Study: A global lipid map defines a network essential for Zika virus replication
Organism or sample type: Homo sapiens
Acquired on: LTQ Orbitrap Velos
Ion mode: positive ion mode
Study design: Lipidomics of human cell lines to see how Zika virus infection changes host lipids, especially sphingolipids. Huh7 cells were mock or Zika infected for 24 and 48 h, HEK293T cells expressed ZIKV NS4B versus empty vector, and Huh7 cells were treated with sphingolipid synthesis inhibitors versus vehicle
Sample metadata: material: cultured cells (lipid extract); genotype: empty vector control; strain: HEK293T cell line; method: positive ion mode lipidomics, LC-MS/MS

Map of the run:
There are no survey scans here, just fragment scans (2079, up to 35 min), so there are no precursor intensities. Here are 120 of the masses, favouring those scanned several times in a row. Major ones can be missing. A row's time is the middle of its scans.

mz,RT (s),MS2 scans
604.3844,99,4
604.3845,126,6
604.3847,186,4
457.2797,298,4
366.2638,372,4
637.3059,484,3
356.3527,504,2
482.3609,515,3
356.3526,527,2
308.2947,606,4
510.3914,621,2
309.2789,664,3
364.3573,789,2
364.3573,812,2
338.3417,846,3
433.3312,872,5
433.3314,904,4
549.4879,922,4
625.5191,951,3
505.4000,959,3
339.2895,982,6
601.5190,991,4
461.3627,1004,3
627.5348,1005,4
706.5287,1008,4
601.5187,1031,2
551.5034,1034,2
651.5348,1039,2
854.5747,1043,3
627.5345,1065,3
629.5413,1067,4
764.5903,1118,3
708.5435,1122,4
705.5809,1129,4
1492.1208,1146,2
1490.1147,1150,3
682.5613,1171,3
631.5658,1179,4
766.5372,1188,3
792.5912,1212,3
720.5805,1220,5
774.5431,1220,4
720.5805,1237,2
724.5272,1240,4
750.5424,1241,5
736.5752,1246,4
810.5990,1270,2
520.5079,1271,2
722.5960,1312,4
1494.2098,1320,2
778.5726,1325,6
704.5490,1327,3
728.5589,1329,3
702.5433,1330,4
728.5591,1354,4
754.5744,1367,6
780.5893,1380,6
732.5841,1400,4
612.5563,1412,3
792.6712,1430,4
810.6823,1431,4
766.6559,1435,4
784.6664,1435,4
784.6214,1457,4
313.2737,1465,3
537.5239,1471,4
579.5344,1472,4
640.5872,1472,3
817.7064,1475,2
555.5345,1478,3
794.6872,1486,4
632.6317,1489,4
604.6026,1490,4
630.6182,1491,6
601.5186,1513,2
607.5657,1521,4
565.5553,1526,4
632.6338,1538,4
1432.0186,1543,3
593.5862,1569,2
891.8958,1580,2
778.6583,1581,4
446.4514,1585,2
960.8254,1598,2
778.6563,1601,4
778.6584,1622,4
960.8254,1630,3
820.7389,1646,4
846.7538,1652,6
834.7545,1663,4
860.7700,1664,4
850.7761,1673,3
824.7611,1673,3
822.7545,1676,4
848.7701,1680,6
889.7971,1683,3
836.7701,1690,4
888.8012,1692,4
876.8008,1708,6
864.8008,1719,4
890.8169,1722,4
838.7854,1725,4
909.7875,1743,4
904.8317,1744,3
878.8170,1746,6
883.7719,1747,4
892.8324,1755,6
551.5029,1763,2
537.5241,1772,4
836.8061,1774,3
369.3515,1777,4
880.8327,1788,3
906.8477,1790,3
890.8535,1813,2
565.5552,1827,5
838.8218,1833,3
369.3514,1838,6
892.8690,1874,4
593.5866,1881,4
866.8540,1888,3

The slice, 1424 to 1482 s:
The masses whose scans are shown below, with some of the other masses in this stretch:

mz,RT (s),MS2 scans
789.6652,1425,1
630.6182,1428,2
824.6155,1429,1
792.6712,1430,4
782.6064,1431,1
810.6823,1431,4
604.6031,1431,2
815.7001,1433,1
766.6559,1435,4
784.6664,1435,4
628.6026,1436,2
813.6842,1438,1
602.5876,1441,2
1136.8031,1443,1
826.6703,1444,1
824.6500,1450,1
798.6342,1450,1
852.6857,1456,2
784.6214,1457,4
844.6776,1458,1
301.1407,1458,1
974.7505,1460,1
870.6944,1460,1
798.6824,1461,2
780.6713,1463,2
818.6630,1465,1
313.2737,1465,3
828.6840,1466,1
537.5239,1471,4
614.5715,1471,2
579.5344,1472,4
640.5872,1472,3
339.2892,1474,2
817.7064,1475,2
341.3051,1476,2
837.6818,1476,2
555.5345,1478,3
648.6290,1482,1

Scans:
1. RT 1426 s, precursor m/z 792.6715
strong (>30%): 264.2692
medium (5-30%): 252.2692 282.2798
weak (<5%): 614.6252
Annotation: Probably HexCer 42:2;O2, C48H91NO8, as [M+H-H2O]+. Estimated probability 0.82.
Assigned peaks:
  252.2692: C17H34N+
  264.2692: C18H34N+
  282.2798: C18H36NO+
  614.6252: C42H80NO+

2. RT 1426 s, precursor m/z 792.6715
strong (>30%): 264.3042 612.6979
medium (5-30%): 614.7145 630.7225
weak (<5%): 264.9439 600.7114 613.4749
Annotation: The ion is C48H90NO7+. A better scan would help confirm this. Some main peaks are unassigned, so the spectrum may be mixed.

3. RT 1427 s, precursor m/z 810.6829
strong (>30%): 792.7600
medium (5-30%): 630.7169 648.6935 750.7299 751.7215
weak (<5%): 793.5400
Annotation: The ion is C48H92NO8+. A better scan would help confirm this. Some main peaks are unassigned, so the spectrum may be mixed.

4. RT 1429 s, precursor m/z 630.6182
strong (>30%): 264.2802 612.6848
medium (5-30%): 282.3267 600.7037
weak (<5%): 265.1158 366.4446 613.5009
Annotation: The ion is C42H80NO2+. A better scan would help confirm this. Some main peaks are unassigned, so the spectrum may be mixed.

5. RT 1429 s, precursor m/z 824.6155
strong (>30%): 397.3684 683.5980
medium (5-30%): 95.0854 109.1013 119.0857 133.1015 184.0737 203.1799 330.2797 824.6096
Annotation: The ion is C47H87NO8P+. Estimated probability 1.00.
Assigned peaks:
  95.0854: C7H11+
  109.1013: C8H13+
  119.0857: C9H11+
  133.1015: C10H13+
  184.0737: C5H15NO4P+
  203.1799: C15H23+
  330.2797: C22H36NO+
  397.3684: C25H49O3+
  683.5980: C45H79O4+
  824.6096: C47H87NO8P+ (precursor)

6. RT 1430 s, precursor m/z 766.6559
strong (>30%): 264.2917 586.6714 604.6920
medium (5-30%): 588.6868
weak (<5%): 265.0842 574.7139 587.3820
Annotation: The ion is C46H88NO7+. A better scan would help confirm this. Some main peaks are unassigned, so the spectrum may be mixed.

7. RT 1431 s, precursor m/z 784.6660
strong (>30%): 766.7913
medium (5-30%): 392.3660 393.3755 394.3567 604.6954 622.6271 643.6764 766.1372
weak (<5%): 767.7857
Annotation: Ion formula probably C46H90NO8+. Some main peaks are unassigned, so the spectrum may be mixed.

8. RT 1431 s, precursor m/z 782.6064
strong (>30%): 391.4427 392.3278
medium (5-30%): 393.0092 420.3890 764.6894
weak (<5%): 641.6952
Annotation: Ion formula probably C45H85NO7P+. Estimated probability 0.81.
Assigned peaks:
  392.3278: C21H47NO3P+

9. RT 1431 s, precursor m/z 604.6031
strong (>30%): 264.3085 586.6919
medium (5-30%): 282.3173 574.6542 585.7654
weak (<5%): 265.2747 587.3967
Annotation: The ion is C40H78NO2+. A better scan would help confirm this. Some main peaks are unassigned, so the spectrum may be mixed.

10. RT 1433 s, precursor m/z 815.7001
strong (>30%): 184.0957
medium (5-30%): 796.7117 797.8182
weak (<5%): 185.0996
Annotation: Ion formula probably C47H96N2O6P+. A better scan would help confirm this.

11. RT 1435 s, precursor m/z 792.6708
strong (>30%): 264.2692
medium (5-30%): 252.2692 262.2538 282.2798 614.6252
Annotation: Probably HexCer 42:2;O2, C48H91NO8, as [M+H-H2O]+. Estimated probability 0.81.
Assigned peaks:
  252.2692: C17H34N+
  262.2538: C18H32N+
  264.2692: C18H34N+
  282.2798: C18H36NO+
  614.6252: C42H80NO+

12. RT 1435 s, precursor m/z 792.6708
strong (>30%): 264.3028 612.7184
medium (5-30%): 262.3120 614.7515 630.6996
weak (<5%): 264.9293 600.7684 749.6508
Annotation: The ion is C48H90NO7+. A better scan would help confirm this. Some main peaks are unassigned, so the spectrum may be mixed.

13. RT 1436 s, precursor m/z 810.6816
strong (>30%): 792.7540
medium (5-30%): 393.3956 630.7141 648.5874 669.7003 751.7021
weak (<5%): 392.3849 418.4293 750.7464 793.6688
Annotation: The ion is C48H92NO8+. A better scan would help confirm this. Some main peaks are unassigned, so the spectrum may be mixed.

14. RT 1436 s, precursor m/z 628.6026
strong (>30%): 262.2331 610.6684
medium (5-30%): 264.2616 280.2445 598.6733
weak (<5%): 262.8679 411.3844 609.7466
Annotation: The ion is C42H78NO2+. A better scan would help confirm this. Some main peaks are unassigned, so the spectrum may be mixed.

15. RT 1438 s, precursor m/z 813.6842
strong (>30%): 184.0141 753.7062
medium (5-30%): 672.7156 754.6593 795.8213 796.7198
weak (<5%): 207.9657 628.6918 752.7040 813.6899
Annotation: Ion formula probably C47H94N2O6P+. A better scan would help confirm this. Estimated probability 0.70.

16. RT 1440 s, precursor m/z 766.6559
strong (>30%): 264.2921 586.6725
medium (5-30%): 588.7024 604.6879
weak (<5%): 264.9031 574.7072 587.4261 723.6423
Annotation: The ion is C46H88NO7+. A better scan would help confirm this. Some main peaks are unassigned, so the spectrum may be mixed.

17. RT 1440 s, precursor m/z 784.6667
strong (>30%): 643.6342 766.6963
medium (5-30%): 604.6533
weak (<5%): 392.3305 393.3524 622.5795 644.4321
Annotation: Ion formula probably C46H90NO8+. A better scan would help confirm this.

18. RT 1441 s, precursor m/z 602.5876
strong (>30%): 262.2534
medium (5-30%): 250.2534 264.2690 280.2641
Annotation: The ion is C40H76NO2+. Estimated probability 1.00.
Assigned peaks:
  250.2534: C17H32N+
  262.2534: C18H32N+
  264.2690: C18H34N+
  280.2641: C18H34NO+

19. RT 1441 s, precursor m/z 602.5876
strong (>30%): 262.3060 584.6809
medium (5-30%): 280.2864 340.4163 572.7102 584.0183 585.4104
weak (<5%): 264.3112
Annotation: The ion is C40H76NO2+. A better scan would help confirm this. Some main peaks are unassigned, so the spectrum may be mixed.

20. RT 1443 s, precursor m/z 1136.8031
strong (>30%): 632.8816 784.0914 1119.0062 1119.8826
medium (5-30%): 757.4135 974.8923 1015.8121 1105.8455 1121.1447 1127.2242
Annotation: Ion formula probably C60H114NO18+. A better scan would help confirm this.

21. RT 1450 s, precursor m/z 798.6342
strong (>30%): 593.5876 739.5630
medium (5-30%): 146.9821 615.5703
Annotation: Probably PC O-36:0, C44H90NO7P, as [M+Na]+. Estimated probability 0.76.
Assigned peaks:
  146.9821: C2H5NaO4P+
  593.5876: C39H77O3+
  739.5630: C41H81NaO7P+ (C3H9N lost)

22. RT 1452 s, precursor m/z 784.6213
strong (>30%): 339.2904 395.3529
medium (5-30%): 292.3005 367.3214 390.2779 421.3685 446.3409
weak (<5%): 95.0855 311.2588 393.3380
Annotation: Lipid PE O-40:3 (C45H86NO7P, [M+H]+); chains and positions are not fixed. Estimated probability 0.98.
Assigned peaks:
  95.0855: C7H11+
  292.3005: C20H38N+
  311.2588: C19H35O3+
  339.2904: C21H39O3+
  367.3214: C23H43O3+
  393.3380: C25H45O3+
  395.3529: C25H47O3+
  421.3685: C27H49O3+
  446.3409: C24H49NO4P+

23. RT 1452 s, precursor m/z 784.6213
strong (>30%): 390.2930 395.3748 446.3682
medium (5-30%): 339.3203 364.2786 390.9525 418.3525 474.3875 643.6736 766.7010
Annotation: Lipid PE O-40:3 (C45H86NO7P, [M+H]+); chains and positions are not fixed. A better scan would help confirm this. Estimated probability 0.92.

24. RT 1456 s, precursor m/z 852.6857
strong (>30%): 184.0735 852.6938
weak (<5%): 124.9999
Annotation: Ion C50H95NO7P+, likely [M+H]+ of C50H94NO7P; structure open. Estimated probability 0.88. Class: Glycerophospholipids.
Assigned peaks:
  184.0735: C5H15NO4P+
  852.6938: C50H95NO7P+ (precursor)

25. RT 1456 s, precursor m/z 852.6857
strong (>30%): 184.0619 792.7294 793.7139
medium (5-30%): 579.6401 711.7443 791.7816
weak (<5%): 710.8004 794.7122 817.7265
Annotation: Ion formula probably C50H95NO7P+. A better scan would help confirm this.

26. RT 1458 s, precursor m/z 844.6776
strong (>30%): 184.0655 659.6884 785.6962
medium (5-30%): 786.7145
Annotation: The ion is C48H95NO8P+. A better scan would help confirm this.

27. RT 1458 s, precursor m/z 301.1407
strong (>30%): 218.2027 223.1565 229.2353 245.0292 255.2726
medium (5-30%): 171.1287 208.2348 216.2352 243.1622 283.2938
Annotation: The ion is C16H22NaO4+. Another ion of the same compound would help confirm this. Some main peaks are unassigned, so the spectrum may be mixed.

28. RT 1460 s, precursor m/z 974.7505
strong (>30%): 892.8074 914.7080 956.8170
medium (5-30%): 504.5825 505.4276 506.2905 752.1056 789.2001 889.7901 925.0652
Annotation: Ion formula probably C54H104NO13+. A better scan would help confirm this.

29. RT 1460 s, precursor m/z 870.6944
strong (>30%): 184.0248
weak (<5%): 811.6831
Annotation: A weak lead: PC 42:2, C50H97NO8P, [M]+. Estimated probability 0.59.
Assigned peaks:
  184.0248: C7H6NO5+

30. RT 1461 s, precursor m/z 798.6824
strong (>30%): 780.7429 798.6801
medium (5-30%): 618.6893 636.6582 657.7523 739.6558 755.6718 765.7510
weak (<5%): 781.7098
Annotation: Ion formula probably C47H92NO8+. A better scan would help confirm this.

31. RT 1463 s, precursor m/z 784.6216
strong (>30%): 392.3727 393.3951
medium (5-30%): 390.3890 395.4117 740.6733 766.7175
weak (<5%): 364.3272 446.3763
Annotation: The ion is C45H87NO7P+. A better scan would help confirm this. Some main peaks are unassigned, so the spectrum may be mixed.

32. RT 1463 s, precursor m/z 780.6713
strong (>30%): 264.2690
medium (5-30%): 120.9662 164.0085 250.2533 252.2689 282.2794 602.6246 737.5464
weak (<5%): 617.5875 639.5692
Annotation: Ion C47H90NO7+, likely [M+H-H2O]+ of C47H91NO8; structure open. Estimated probability 0.96.
Assigned peaks:
  250.2533: C17H32N+
  252.2689: C17H34N+
  264.2690: C18H34N+
  282.2794: C18H36NO+
  602.6246: C41H80NO+
  617.5875: C41H77O3+

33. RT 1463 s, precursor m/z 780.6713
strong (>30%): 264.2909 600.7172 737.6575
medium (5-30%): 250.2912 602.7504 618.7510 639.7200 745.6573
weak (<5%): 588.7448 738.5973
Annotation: The ion is C47H90NO7+. A better scan would help confirm this. Some main peaks are unassigned, so the spectrum may be mixed.

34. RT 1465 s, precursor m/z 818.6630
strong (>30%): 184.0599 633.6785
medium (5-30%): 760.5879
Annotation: Ion C46H93NO8P+, likely [M+H]+ of C46H92NO8P; structure open. Estimated probability 0.72.
Assigned peaks:
  184.0599: C8H10NO4+
  760.5879: C42H83NO8P+ (C4H10 lost)

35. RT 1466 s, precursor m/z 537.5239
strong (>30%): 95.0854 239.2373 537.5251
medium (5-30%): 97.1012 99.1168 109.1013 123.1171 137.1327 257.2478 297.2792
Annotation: Formula candidates: C35H69O3+, score 0.88. Top candidate: [M+H]+ of C35H68O3. Assuming C35H69O3+: assigned ions: 297.2792 C19H37O2+, 257.2478 C16H33O2+, 239.2373 C16H31O+, 137.1327 C10H17+, 123.1171 C9H15+, 109.1013 C8H13+, 99.1168 C7H15+, 97.1012 C7H13+, 95.0854 C7H11+. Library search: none.

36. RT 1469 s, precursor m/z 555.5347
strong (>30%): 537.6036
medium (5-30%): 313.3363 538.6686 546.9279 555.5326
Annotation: Reads as inorganic or metal-containing ion. Estimated probability 0.65.

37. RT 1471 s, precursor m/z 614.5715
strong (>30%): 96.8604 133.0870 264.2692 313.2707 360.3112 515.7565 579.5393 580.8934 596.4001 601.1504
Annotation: Ion formula probably C37H76NO5+.

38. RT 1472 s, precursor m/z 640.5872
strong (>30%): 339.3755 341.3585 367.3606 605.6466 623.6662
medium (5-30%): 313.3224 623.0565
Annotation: Ion formula probably C39H78NO5+. Some main peaks are unassigned, so the spectrum may be mixed.

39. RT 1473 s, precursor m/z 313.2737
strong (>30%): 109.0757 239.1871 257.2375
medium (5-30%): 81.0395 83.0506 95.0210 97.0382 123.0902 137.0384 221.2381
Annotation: The ion is C19H37O3+. A better scan would help confirm this. Some main peaks are unassigned, so the spectrum may be mixed.

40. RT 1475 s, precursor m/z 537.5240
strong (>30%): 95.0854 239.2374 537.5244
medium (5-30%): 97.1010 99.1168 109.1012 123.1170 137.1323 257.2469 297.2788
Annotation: Formula candidates: C35H69O3+, score 0.87. Top candidate: [M+H]+ of C35H68O3. Assuming C35H69O3+: assigned ions: 297.2788 C19H37O2+, 257.2469 C16H33O2+, 239.2374 C16H31O+, 137.1323 C10H17+, 123.1170 C9H15+, 109.1012 C8H13+, 99.1168 C7H15+, 97.1010 C7H13+, 95.0854 C7H11+. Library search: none.

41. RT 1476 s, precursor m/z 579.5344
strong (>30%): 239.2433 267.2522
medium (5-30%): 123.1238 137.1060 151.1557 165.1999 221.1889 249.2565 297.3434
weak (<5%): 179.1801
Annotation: The ion is C37H71O4+. A better scan would help confirm this.

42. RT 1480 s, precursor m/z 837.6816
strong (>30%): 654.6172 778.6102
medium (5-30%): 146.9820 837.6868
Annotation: Probably SM 42:1;O2, C47H95N2O6P, as [M+Na]+. Estimated probability 0.83.
Assigned peaks:
  146.9820: C2H5NaO4P+
  778.6102: C44H86NNaO6P+ (C3H9N lost)
  837.6868: C47H95N2NaO6P+ (precursor)

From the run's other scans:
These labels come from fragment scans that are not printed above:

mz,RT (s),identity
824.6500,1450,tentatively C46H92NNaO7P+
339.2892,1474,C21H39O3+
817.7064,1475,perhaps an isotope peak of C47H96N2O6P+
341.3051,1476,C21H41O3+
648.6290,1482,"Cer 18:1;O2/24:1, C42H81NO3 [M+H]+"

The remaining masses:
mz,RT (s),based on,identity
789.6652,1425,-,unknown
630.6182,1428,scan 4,probably C42H80NO2+ (the spectrum may be mixed)
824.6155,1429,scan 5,C47H87NO8P+
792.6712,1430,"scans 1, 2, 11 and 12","likely HexCer 42:2;O2, C48H91NO8 [M+H-H2O]+"
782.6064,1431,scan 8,tentatively C45H85NO7P+
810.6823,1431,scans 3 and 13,probably C48H92NO8+ (the spectrum may be mixed)
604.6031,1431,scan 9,probably C40H78NO2+ (the spectrum may be mixed)
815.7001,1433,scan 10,tentatively C47H96N2O6P+
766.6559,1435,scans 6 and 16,probably C46H88NO7+ (the spectrum may be mixed)
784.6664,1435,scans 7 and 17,tentatively C46H90NO8+ (the spectrum may be mixed)
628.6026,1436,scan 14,probably C42H78NO2+ (the spectrum may be mixed)
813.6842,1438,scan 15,tentatively C47H94N2O6P+
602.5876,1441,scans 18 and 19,C40H76NO2+
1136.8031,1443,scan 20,tentatively C60H114NO18+
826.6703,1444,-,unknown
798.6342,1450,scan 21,"likely PC O-36:0, C44H90NO7P [M+Na]+"
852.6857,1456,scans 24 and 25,probably C50H94NO7P [M+H]+
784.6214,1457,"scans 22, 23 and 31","PE O-40:3, C45H86NO7P [M+H]+"
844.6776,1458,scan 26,probably C48H95NO8P+
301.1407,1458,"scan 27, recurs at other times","probably C16H22NaO4+ (the spectrum may be mixed) (perhaps background, or a peak's tail)"
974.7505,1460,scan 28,tentatively C54H104NO13+
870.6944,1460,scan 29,"tentatively PC 42:2, C50H97NO8P [M]+"
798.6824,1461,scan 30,tentatively C47H92NO8+
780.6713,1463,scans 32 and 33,probably C47H91NO8 [M+H-H2O]+
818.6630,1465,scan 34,probably C46H92NO8P [M+H]+
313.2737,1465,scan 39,probably C19H37O3+ (the spectrum may be mixed)
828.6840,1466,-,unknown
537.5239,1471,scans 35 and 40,unknown
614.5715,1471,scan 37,tentatively C37H76NO5+
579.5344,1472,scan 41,probably C37H71O4+
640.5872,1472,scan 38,tentatively C39H78NO5+ (the spectrum may be mixed)
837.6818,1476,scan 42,"likely SM 42:1;O2, C47H95N2O6P [M+Na]+"
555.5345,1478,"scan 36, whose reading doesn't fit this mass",unknown